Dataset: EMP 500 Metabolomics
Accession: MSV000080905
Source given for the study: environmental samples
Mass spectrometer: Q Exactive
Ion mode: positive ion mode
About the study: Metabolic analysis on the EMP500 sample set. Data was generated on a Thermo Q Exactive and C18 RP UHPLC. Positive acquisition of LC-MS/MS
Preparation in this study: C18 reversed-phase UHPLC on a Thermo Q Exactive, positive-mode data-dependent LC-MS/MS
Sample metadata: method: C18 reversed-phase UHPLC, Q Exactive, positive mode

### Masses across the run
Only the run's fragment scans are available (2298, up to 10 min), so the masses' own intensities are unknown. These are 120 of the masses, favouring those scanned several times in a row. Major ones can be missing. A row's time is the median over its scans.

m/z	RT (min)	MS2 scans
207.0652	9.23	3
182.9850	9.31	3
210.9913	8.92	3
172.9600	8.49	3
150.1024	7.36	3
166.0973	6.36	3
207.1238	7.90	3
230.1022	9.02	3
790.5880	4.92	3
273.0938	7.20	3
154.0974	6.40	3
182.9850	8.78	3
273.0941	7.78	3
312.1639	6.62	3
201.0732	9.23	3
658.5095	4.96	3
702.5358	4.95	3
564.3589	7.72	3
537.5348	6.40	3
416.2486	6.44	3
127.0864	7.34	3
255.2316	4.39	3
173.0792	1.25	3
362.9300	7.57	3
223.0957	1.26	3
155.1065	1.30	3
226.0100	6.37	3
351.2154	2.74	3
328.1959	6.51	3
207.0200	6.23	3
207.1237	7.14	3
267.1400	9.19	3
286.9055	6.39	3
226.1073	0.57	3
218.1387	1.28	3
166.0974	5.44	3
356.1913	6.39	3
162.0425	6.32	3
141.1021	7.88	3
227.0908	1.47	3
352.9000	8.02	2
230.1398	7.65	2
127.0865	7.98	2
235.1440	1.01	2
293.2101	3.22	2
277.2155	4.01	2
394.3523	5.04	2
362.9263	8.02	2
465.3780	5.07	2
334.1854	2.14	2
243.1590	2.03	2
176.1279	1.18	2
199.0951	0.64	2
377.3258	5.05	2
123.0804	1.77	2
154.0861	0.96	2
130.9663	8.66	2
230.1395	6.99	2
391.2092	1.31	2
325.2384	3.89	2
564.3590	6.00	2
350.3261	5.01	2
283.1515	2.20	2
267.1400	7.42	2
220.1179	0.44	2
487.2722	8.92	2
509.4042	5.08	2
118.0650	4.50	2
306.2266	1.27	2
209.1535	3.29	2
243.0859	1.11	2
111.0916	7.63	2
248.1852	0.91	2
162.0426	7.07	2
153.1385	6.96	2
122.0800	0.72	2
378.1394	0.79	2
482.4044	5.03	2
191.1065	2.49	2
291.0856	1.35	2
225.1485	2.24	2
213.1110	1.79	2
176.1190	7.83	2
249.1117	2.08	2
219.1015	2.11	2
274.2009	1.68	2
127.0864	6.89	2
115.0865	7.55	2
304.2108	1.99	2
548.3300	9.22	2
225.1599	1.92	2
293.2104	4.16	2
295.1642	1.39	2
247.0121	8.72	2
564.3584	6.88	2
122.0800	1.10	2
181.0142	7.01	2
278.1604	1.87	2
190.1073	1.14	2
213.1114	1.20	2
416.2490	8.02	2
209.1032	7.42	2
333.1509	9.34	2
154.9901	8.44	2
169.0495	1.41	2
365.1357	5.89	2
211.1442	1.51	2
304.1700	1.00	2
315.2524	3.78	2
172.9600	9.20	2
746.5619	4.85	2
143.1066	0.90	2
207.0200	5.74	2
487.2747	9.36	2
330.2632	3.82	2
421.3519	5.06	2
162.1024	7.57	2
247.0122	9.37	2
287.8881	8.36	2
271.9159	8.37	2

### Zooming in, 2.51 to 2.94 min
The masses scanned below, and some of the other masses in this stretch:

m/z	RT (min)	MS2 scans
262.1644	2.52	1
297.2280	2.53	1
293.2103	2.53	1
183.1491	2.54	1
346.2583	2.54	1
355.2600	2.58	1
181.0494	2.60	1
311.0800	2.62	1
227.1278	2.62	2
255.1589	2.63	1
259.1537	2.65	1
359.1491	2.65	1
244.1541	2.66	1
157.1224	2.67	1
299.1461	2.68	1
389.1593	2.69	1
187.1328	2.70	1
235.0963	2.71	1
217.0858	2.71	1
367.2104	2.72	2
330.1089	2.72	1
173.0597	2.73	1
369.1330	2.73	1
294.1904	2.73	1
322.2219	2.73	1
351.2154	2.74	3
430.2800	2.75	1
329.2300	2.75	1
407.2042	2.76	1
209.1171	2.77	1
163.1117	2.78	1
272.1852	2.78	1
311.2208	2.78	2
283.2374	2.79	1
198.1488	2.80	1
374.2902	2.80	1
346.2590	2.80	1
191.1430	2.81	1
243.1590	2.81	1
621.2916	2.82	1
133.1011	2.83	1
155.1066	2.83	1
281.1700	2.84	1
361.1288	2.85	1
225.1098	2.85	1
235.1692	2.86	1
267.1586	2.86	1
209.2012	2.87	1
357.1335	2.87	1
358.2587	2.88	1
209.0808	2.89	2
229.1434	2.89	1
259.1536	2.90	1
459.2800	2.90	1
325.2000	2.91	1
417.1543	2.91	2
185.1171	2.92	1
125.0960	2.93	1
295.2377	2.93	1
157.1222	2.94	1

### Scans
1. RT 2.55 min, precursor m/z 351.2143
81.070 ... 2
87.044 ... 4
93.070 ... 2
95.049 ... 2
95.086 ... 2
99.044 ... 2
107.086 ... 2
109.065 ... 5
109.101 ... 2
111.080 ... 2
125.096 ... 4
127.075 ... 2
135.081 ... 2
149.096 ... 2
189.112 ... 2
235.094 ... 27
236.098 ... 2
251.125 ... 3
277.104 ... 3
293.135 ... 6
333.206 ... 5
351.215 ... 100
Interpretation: Ion formula probably C18H32NaO5+.
Assigned peaks: 351.215 precursor | 293.135 C14H22NaO5+ (C4H10 lost) | 251.125 C12H20NaO4+ | 235.094 C11H16NaO4+ | 189.112 C9H17O4+ | 149.096 C10H13O+ | 135.081 C9H11O+ | 127.075 C7H11O2+ | 125.096 C8H13O+ | 111.080 C7H11O+ | 109.101 C8H13+ | 109.065 C7H9O+ | 107.086 C8H11+ | 99.044 C5H7O2+ | 95.086 C7H11+ | 95.049 C6H7O+ | 93.070 C7H9+ | 87.044 C4H7O2+ | 81.070 C6H9+

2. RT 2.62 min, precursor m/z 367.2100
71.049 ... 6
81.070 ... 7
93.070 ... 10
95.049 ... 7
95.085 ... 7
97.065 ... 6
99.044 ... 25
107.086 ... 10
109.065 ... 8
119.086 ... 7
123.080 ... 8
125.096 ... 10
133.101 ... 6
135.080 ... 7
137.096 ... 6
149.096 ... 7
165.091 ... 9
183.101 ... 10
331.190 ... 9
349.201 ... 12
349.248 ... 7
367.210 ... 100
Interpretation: Likely formula C20H30O6 ([M+H]+, ion C20H31O6+).
Assigned peaks: 367.210 precursor | 349.201 C20H29O5+ (H2O lost) | 331.190 C20H27O4+ (2 H2O lost) | 183.101 C10H15O3+ | 165.091 C10H13O2+ | 149.096 C10H13O+ | 137.096 C9H13O+ | 135.080 C9H11O+ | 133.101 C10H13+ | 125.096 C8H13O+ | 123.080 C8H11O+ | 119.086 C9H11+ | 109.065 C7H9O+ | 107.086 C8H11+ | 99.044 C5H7O2+ | 97.065 C6H9O+ | 95.085 C7H11+ | 95.049 C6H7O+ | 93.070 C7H9+ | 81.070 C6H9+ | 71.049 C4H7O+

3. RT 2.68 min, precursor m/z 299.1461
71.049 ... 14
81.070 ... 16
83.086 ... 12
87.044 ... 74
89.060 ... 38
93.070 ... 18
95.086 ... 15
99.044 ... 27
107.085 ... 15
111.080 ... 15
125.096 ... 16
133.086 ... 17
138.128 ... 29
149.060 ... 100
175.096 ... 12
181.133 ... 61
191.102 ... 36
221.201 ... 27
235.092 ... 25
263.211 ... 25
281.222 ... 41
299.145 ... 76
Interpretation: By mass alone: 138.128 C9H16N+, 133.086 C6H13O3+, 107.085 C8H11+, 99.044 C5H7O2+, 95.086 C7H11+, 93.070 C7H9+, 89.060 C4H9O2+, 87.044 C4H7O2+, 83.086 C6H11+, 81.070 C6H9+, 71.049 C4H7O+.

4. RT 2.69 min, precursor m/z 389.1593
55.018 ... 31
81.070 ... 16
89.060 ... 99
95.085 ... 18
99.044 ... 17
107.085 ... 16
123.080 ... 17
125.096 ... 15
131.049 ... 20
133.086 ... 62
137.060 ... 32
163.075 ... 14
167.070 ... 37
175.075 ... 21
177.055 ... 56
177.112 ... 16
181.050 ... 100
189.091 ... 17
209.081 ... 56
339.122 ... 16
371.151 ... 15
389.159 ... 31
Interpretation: Tentatively Medioresil, COc1cc(C2OCC3C(c4cc(OC)c(O)c(OC)c4)OCC23)ccc1O or a related isomer (C21H24O7, [M+H]+).
Possible structures for C21H24O7 [M+H]+ (probability): 0.30 Medioresil, COc1cc(C2OCC3C(c4cc(OC)c(O)c(OC)c4)OCC23)ccc1O | 0.70 something else
Assigned peaks: 389.159 precursor | 339.122 C20H19O5+ | 209.081 C11H13O4+ | 189.091 C12H13O2+ | 181.050 C9H9O4+ | 177.112 C8H17O4+ | 177.055 C10H9O3+ | 175.075 C11H11O2+ | 167.070 C9H11O3+ | 163.075 C10H11O2+ | 137.060 C8H9O2+ | 133.086 C6H13O3+ | 131.049 C9H7O+ | 125.096 C8H13O+ | 123.080 C8H11O+ | 107.085 C8H11+ | 99.044 C5H7O2+ | 95.085 C7H11+ | 89.060 C4H9O2+ | 81.070 C6H9+ | 55.018 C3H3O+

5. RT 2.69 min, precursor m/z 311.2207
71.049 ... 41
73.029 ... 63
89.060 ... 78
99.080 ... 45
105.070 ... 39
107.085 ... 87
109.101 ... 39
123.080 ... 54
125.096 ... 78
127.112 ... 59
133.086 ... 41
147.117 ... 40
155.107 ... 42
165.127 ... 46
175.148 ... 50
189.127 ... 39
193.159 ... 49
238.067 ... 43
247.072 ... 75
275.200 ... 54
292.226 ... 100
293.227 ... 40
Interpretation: Likely formula C18H30O4 ([M+H]+, ion C18H31O4+).
Assigned peaks: 275.200 C18H27O2+ (2 H2O lost) | 193.159 C13H21O+ | 175.148 C13H19+ | 165.127 C11H17O+ | 155.107 C9H15O2+ | 147.117 C11H15+ | 127.112 C8H15O+ | 125.096 C8H13O+ | 123.080 C8H11O+ | 109.101 C8H13+ | 107.085 C8H11+ | 105.070 C8H9+ | 99.080 C6H11O+ | 73.029 C3H5O2+ | 71.049 C4H7O+

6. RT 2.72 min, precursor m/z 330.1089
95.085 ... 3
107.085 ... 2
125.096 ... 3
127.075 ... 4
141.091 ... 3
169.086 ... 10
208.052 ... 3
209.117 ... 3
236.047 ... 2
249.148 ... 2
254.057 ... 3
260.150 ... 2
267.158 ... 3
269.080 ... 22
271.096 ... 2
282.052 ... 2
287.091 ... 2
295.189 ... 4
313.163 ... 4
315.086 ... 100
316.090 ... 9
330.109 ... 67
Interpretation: Likely metal adduct ion.

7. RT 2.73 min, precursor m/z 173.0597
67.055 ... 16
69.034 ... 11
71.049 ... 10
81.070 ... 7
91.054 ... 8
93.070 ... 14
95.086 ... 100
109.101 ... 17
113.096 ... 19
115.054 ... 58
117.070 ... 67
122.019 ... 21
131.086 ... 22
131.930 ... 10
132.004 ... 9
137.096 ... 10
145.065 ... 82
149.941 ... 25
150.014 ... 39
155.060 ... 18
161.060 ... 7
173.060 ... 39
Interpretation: Composition C11H9O2+; not identified further.

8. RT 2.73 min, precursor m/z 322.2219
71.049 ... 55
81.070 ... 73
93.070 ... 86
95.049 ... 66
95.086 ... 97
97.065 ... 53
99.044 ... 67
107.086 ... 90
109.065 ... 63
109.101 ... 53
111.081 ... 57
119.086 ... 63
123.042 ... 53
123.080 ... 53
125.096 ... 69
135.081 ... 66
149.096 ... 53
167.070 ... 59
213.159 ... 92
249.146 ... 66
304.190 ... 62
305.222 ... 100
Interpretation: Ion formula probably C15H32NO6+.
Assigned peaks: 167.070 C9H11O3+ | 149.096 C10H13O+ | 135.081 C9H11O+ | 125.096 C8H13O+ | 123.080 C8H11O+ | 119.086 C9H11+ | 111.081 C7H11O+ | 109.101 C8H13+ | 109.065 C7H9O+ | 107.086 C8H11+ | 99.044 C5H7O2+ | 97.065 C6H9O+ | 95.086 C7H11+ | 95.049 C6H7O+ | 93.070 C7H9+ | 81.070 C6H9+ | 71.049 C4H7O+

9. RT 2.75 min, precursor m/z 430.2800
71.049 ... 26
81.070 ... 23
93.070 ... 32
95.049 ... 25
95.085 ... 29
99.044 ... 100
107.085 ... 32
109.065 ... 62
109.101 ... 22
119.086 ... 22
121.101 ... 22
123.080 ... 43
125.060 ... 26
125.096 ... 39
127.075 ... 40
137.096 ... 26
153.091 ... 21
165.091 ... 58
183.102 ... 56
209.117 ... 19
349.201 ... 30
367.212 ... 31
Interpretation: Ion formula probably C22H40NO7+. This ion alone may not settle the call.
Assigned peaks: 367.212 C20H31O6+ | 349.201 C20H29O5+ | 209.117 C12H17O3+ | 183.102 C10H15O3+ | 165.091 C10H13O2+ | 153.091 C9H13O2+ | 137.096 C9H13O+ | 127.075 C7H11O2+ | 125.096 C8H13O+ | 125.060 C7H9O2+ | 123.080 C8H11O+ | 121.101 C9H13+ | 119.086 C9H11+ | 109.101 C8H13+ | 109.065 C7H9O+ | 107.085 C8H11+ | 99.044 C5H7O2+ | 95.085 C7H11+ | 95.049 C6H7O+ | 93.070 C7H9+ | 81.070 C6H9+ | 71.049 C4H7O+

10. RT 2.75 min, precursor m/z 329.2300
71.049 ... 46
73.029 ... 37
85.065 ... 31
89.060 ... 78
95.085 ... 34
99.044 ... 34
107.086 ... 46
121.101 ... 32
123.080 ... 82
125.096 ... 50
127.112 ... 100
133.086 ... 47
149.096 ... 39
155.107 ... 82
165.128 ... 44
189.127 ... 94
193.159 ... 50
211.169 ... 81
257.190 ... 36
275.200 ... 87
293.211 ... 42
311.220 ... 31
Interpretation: Likely formula C18H32O5 ([M+H]+, ion C18H33O5+).
Assigned peaks: 311.220 C18H31O4+ (H2O lost) | 293.211 C18H29O3+ (2 H2O lost) | 275.200 C18H27O2+ (3 H2O lost) | 257.190 C18H25O+ | 211.169 C13H23O2+ | 193.159 C13H21O+ | 165.128 C11H17O+ | 155.107 C9H15O2+ | 149.096 C10H13O+ | 127.112 C8H15O+ | 125.096 C8H13O+ | 123.080 C8H11O+ | 121.101 C9H13+ | 107.086 C8H11+ | 99.044 C5H7O2+ | 95.085 C7H11+ | 85.065 C5H9O+ | 73.029 C3H5O2+ | 71.049 C4H7O+

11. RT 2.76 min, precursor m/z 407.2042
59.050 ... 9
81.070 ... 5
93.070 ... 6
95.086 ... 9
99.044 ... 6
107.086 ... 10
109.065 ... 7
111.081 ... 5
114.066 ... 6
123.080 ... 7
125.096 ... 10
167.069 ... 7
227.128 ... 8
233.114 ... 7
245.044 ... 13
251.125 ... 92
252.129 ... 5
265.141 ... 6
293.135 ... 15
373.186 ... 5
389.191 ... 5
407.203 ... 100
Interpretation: Likely formula C20H32O7 ([M+Na]+, ion C20H32NaO7+). A better scan would help confirm this.
Assigned peaks: 407.203 precursor | 389.191 C20H30NaO6+ (H2O lost) | 293.135 C14H22NaO5+ | 265.141 C13H22NaO4+ | 251.125 C12H20NaO4+ | 233.114 C12H18NaO3+ | 227.128 C12H19O4+ | 125.096 C8H13O+ | 123.080 C8H11O+ | 111.081 C7H11O+ | 109.065 C7H9O+ | 107.086 C8H11+ | 99.044 C5H7O2+ | 95.086 C7H11+ | 93.070 C7H9+ | 81.070 C6H9+ | 59.050 C3H7O+

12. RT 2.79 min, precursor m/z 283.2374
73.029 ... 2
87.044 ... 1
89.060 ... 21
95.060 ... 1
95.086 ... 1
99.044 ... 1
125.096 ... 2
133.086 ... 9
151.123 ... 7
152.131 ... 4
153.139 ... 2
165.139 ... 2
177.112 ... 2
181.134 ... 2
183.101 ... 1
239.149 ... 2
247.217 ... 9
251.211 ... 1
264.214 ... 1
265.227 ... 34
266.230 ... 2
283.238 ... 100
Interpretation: Ion formula probably C16H31N2O2+.
Assigned peaks: 283.238 precursor | 265.227 C16H29N2O+ (H2O lost) | 247.217 C16H27N2+ (2 H2O lost) | 181.134 C10H17N2O+ | 165.139 C10H17N2+ | 153.139 C9H17N2+ | 151.123 C9H15N2+ | 125.096 C8H13O+ | 73.029 C3H5O2+

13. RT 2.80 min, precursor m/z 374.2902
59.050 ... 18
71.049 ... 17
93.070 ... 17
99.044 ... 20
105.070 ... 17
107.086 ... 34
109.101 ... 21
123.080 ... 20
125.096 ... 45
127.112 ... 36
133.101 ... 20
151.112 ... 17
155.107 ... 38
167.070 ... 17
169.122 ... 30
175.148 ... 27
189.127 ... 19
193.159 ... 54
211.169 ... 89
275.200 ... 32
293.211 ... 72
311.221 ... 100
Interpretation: Ion formula probably C20H40NO5+. A better scan would help confirm this.
Assigned peaks: 311.221 C18H31O4+ | 293.211 C18H29O3+ | 275.200 C18H27O2+ | 211.169 C13H23O2+ | 193.159 C13H21O+ | 189.127 C13H17O+ | 175.148 C13H19+ | 169.122 C10H17O2+ | 167.070 C9H11O3+ | 155.107 C9H15O2+ | 151.112 C10H15O+ | 133.101 C10H13+ | 127.112 C8H15O+ | 125.096 C8H13O+ | 123.080 C8H11O+ | 109.101 C8H13+ | 107.086 C8H11+ | 105.070 C8H9+ | 99.044 C5H7O2+ | 93.070 C7H9+ | 71.049 C4H7O+ | 59.050 C3H7O+

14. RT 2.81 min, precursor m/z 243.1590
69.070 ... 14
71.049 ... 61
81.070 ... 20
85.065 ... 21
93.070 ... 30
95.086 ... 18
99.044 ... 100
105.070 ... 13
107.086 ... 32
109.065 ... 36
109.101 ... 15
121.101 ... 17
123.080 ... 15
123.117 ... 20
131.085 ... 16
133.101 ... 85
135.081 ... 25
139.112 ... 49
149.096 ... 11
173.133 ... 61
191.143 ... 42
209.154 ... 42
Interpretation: Likely formula C13H22O4 ([M+H]+, ion C13H23O4+).
Assigned peaks: 149.096 C10H13O+ | 139.112 C9H15O+ | 133.101 C10H13+ | 131.085 C10H11+ | 123.117 C9H15+ | 123.080 C8H11O+ | 121.101 C9H13+ | 109.101 C8H13+ | 109.065 C7H9O+ | 107.086 C8H11+ | 105.070 C8H9+ | 99.044 C5H7O2+ | 95.086 C7H11+ | 93.070 C7H9+ | 85.065 C5H9O+ | 81.070 C6H9+ | 71.049 C4H7O+ | 69.070 C5H9+

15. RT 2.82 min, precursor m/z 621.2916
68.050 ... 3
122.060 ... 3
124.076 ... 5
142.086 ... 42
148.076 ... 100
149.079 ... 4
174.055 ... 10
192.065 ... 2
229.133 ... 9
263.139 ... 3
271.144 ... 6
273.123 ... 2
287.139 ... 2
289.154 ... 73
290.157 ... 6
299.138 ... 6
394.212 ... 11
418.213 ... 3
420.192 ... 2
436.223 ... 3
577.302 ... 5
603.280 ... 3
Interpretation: By mass alone: 142.086 C7H12NO2+, 124.076 C7H10NO+. Tentative formulas, best first: C33H41N4O8+ 0.15.

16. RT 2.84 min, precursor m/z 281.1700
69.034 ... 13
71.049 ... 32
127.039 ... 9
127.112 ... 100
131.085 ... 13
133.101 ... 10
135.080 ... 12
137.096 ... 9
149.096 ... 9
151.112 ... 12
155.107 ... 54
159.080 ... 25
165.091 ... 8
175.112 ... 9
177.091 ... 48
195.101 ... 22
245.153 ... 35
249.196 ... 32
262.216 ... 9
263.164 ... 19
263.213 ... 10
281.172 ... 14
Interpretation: By mass alone: 151.112 C10H15O+, 149.096 C10H13O+, 137.096 C9H13O+, 135.080 C9H11O+, 133.101 C10H13+, 131.085 C10H11+, 127.112 C8H15O+, 71.049 C4H7O+, 69.034 C4H5O+.

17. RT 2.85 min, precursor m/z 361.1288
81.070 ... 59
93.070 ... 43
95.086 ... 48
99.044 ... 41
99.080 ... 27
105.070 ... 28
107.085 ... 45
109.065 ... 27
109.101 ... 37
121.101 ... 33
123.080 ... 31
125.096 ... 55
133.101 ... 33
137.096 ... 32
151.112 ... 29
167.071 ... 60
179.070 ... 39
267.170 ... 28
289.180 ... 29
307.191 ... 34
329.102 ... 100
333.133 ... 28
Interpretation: Precursor loses CO to 333.133, CH4O to 329.102. By mass alone: 151.112 C10H15O+, 137.096 C9H13O+, 133.101 C10H13+, 125.096 C8H13O+, 123.080 C8H11O+, 121.101 C9H13+, 109.101 C8H13+, 109.065 C7H9O+, 107.085 C8H11+, 105.070 C8H9+, 99.044 C5H7O2+, 95.086 C7H11+, 93.070 C7H9+, 81.070 C6H9+. Tentative formulas, best first: C19H21O7+ 0.44.

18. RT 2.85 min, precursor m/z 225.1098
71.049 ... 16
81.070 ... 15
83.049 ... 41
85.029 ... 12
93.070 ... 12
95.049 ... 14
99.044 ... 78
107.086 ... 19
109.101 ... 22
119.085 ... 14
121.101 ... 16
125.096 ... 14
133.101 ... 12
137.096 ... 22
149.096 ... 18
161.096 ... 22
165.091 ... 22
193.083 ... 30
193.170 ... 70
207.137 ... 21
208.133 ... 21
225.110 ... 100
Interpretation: Likely formula C10H18O4 ([M+Na]+, ion C10H18NaO4+). A better scan would help confirm this.
Assigned peaks: 225.110 precursor | 193.083 C9H14NaO3+ (CH4O lost) | 165.091 C10H13O2+ | 149.096 C10H13O+ | 137.096 C9H13O+ | 133.101 C10H13+ | 125.096 C8H13O+ | 121.101 C9H13+ | 119.085 C9H11+ | 109.101 C8H13+ | 107.086 C8H11+ | 99.044 C5H7O2+ | 95.049 C6H7O+ | 93.070 C7H9+ | 85.029 C4H5O2+ | 83.049 C5H7O+ | 81.070 C6H9+ | 71.049 C4H7O+

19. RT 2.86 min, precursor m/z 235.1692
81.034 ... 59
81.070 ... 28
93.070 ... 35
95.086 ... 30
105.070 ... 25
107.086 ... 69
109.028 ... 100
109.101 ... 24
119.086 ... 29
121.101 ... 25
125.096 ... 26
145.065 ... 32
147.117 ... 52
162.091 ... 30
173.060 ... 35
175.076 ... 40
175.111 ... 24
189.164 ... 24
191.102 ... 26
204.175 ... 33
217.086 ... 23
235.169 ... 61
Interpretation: Likely formula C15H22O2 ([M+H]+, ion C15H23O2+).
Possible structures for C15H22O2 [M+H]+ (probability): 0.14 Polygodial, CC1(C)CCCC2(C)C(C=O)C(C=O)=CCC12 | 0.86 something else
Assigned peaks: 235.169 precursor | 189.164 C14H21+ (CH2O2 lost) | 175.111 C12H15O+ (C3H8O lost) | 147.117 C11H15+ (C4H8O2 lost) | 125.096 C8H13O+ | 121.101 C9H13+ | 119.086 C9H11+ | 109.101 C8H13+ | 109.028 C6H5O2+ | 107.086 C8H11+ | 105.070 C8H9+ | 95.086 C7H11+ | 93.070 C7H9+ | 81.070 C6H9+ | 81.034 C5H5O+

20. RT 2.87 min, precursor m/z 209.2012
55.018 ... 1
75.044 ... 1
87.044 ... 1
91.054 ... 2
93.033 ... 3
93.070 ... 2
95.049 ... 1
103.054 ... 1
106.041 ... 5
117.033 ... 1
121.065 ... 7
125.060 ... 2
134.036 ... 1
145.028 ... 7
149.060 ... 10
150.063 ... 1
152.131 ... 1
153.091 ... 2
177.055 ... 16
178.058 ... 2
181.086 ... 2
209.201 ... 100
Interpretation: Composition C13H25N2+; not identified further. A better scan would help confirm this.

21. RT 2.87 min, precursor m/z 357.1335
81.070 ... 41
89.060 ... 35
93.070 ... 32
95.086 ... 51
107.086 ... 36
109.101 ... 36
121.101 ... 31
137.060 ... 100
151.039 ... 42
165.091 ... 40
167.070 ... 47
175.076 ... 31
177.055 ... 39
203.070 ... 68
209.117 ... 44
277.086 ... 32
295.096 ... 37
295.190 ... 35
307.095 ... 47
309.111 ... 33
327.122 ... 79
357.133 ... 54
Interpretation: Composition C20H21O6+; not identified further. A better scan would help confirm this.
Assigned peaks: 357.133 precursor | 327.122 C19H19O5+ (CH2O lost) | 309.111 C19H17O4+ (CH4O2 lost) | 307.095 C19H15O4+ | 295.096 C18H15O4+ (C2H6O2 lost) | 277.086 C18H13O3+ | 209.117 C12H17O3+ | 203.070 C12H11O3+ | 177.055 C10H9O3+ | 175.076 C11H11O2+ | 167.070 C9H11O3+ | 165.091 C10H13O2+ | 151.039 C8H7O3+ | 137.060 C8H9O2+ | 121.101 C9H13+ | 109.101 C8H13+ | 107.086 C8H11+ | 95.086 C7H11+ | 93.070 C7H9+ | 89.060 C4H9O2+ | 81.070 C6H9+

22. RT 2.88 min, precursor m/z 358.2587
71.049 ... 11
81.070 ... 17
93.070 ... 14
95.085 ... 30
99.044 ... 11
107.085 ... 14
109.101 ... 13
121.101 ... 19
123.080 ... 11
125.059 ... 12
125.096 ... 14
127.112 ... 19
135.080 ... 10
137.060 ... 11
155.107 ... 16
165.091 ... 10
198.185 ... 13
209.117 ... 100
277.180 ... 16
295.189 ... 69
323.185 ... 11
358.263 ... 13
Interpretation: Ion formula probably C19H36NO5+.
Assigned peaks: 295.189 C17H27O4+ | 277.180 C17H25O3+ | 198.185 C12H24NO+ | 165.091 C10H13O2+ | 155.107 C9H15O2+ | 137.060 C8H9O2+ | 135.080 C9H11O+ | 127.112 C8H15O+ | 125.096 C8H13O+ | 125.059 C7H9O2+ | 123.080 C8H11O+ | 121.101 C9H13+ | 109.101 C8H13+ | 107.085 C8H11+ | 99.044 C5H7O2+ | 95.085 C7H11+ | 93.070 C7H9+ | 81.070 C6H9+ | 71.049 C4H7O+

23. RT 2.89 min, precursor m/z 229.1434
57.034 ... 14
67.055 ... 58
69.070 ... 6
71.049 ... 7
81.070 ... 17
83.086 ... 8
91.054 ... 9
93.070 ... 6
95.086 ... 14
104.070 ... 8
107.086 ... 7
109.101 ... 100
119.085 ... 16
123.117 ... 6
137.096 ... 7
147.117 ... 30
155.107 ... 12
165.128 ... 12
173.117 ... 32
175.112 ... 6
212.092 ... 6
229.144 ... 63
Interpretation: Likely formula C12H20O4 ([M+H]+, ion C12H21O4+).
Assigned peaks: 229.144 precursor | 175.112 C12H15O+ (3 H2O lost) | 173.117 C9H17O3+ (C3H4O lost) | 165.128 C11H17O+ (CH2O2 + H2O lost) | 155.107 C9H15O2+ (C3H6O2 lost) | 147.117 C11H15+ | 137.096 C9H13O+ (C3H8O3 lost) | 123.117 C9H15+ | 119.085 C9H11+ | 109.101 C8H13+ | 107.086 C8H11+ | 95.086 C7H11+ | 93.070 C7H9+ | 91.054 C7H7+ | 83.086 C6H11+ | 81.070 C6H9+ | 71.049 C4H7O+ | 69.070 C5H9+ | 67.055 C5H7+ | 57.034 C3H5O+

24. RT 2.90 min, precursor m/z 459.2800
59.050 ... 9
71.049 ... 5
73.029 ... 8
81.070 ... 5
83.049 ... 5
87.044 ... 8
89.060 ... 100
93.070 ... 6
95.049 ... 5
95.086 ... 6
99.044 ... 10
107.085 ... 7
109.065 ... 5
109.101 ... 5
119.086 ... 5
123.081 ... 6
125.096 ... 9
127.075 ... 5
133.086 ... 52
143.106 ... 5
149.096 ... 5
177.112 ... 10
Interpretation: Likely decaethylene glycol, OCCOCCOCCOCCOCCOCCOCCOCCOCCOCCO (C20H42O11, [M+H]+).
Possible structures for C20H42O11 [M+H]+ (probability): 0.82 decaethylene glycol, OCCOCCOCCOCCOCCOCCOCCOCCOCCOCCO | 0.18 something else
Assigned peaks: 177.112 C8H17O4+ | 149.096 C10H13O+ | 143.106 C8H15O2+ | 133.086 C6H13O3+ | 127.075 C7H11O2+ | 125.096 C8H13O+ | 123.081 C8H11O+ | 119.086 C9H11+ | 109.101 C8H13+ | 109.065 C7H9O+ | 107.085 C8H11+ | 99.044 C5H7O2+ | 95.086 C7H11+ | 95.049 C6H7O+ | 93.070 C7H9+ | 89.060 C4H9O2+ | 87.044 C4H7O2+ | 83.049 C5H7O+ | 81.070 C6H9+ | 73.029 C3H5O2+ | 71.049 C4H7O+ | 59.050 C3H7O+

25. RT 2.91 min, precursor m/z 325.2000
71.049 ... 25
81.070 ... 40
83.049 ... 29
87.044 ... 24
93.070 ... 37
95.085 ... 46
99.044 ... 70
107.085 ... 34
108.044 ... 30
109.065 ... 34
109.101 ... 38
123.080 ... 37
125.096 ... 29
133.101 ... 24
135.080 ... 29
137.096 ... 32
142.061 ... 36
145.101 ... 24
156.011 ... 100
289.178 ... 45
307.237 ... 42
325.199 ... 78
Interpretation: Composition C18H29O5+; not identified further. A better scan would help confirm this.
Assigned peaks: 325.199 precursor | 289.178 C18H25O3+ (2 H2O lost) | 145.101 C11H13+ | 137.096 C9H13O+ | 135.080 C9H11O+ | 133.101 C10H13+ | 125.096 C8H13O+ | 123.080 C8H11O+ | 109.101 C8H13+ | 109.065 C7H9O+ | 107.085 C8H11+ | 99.044 C5H7O2+ | 95.085 C7H11+ | 93.070 C7H9+ | 87.044 C4H7O2+ | 83.049 C5H7O+ | 81.070 C6H9+ | 71.049 C4H7O+

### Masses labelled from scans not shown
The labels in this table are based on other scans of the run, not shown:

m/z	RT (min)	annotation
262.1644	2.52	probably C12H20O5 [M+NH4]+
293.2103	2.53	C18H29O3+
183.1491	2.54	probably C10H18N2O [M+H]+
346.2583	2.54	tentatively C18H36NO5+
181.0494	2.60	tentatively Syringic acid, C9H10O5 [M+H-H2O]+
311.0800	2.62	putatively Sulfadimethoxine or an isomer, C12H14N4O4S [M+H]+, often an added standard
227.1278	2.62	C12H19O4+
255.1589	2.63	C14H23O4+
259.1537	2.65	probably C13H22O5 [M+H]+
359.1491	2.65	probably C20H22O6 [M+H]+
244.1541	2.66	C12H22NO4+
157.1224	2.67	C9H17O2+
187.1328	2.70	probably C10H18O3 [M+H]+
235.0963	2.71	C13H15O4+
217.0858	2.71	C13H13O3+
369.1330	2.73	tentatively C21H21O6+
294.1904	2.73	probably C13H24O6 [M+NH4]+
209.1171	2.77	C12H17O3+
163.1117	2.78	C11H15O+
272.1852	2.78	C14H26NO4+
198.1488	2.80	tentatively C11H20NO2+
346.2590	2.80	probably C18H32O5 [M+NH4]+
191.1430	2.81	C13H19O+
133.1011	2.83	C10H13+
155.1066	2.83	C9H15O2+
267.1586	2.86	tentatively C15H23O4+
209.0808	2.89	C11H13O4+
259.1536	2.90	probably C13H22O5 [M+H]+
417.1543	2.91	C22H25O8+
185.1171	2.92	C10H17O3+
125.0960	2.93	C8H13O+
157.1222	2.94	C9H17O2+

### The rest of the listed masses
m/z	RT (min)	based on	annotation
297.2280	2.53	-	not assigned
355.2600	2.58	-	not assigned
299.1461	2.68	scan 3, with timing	probably [M+Na]+ of the molecule that gives 294.1904 (C13H24O6)
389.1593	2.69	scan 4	tentatively Medioresil or an isomer, C21H24O7 [M+H]+
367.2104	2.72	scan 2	probably C20H30O6 [M+H]+
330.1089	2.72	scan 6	probably a metal adduct ion
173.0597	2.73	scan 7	probably C11H9O2+
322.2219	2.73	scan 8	tentatively C15H32NO6+
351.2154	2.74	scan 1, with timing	probably [M+Na]+ of the molecule that gives 346.2590 (C18H32O5)
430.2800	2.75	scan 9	tentatively C22H40NO7+
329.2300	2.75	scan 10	probably C18H32O5 [M+H]+
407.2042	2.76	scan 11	probably C20H32O7 [M+Na]+
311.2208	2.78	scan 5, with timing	probably [M+H-H2O]+ of the molecule that gives 346.2590 (C18H32O5)
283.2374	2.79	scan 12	tentatively C16H31N2O2+
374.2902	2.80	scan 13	tentatively C20H40NO5+
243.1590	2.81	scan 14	probably C13H22O4 [M+H]+
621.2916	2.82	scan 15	not assigned
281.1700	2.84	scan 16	not assigned
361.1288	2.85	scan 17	not assigned
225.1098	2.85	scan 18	probably C10H18O4 [M+Na]+
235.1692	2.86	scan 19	probably C15H22O2 [M+H]+
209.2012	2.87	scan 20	probably C13H25N2+
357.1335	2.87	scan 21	probably C20H21O6+
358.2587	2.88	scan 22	tentatively C19H36NO5+
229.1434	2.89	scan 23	probably C12H20O4 [M+H]+
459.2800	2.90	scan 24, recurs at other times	likely decaethylene glycol, C20H42O11 [M+H]+, usually a lab contaminant (perhaps background, or a peak's tail)
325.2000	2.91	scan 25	probably C18H29O5+
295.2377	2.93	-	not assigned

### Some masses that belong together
- At 2.73 min, 2 masses probably come from one molecule, C13H24O6: 294.1904 [M+NH4]+ and 299.1461 [M+Na]+.
- At 2.80 min, 3 masses probably come from one molecule, C18H32O5: 346.2590 [M+NH4]+, 351.2154 [M+Na]+ and 311.2208 [M+H-H2O]+.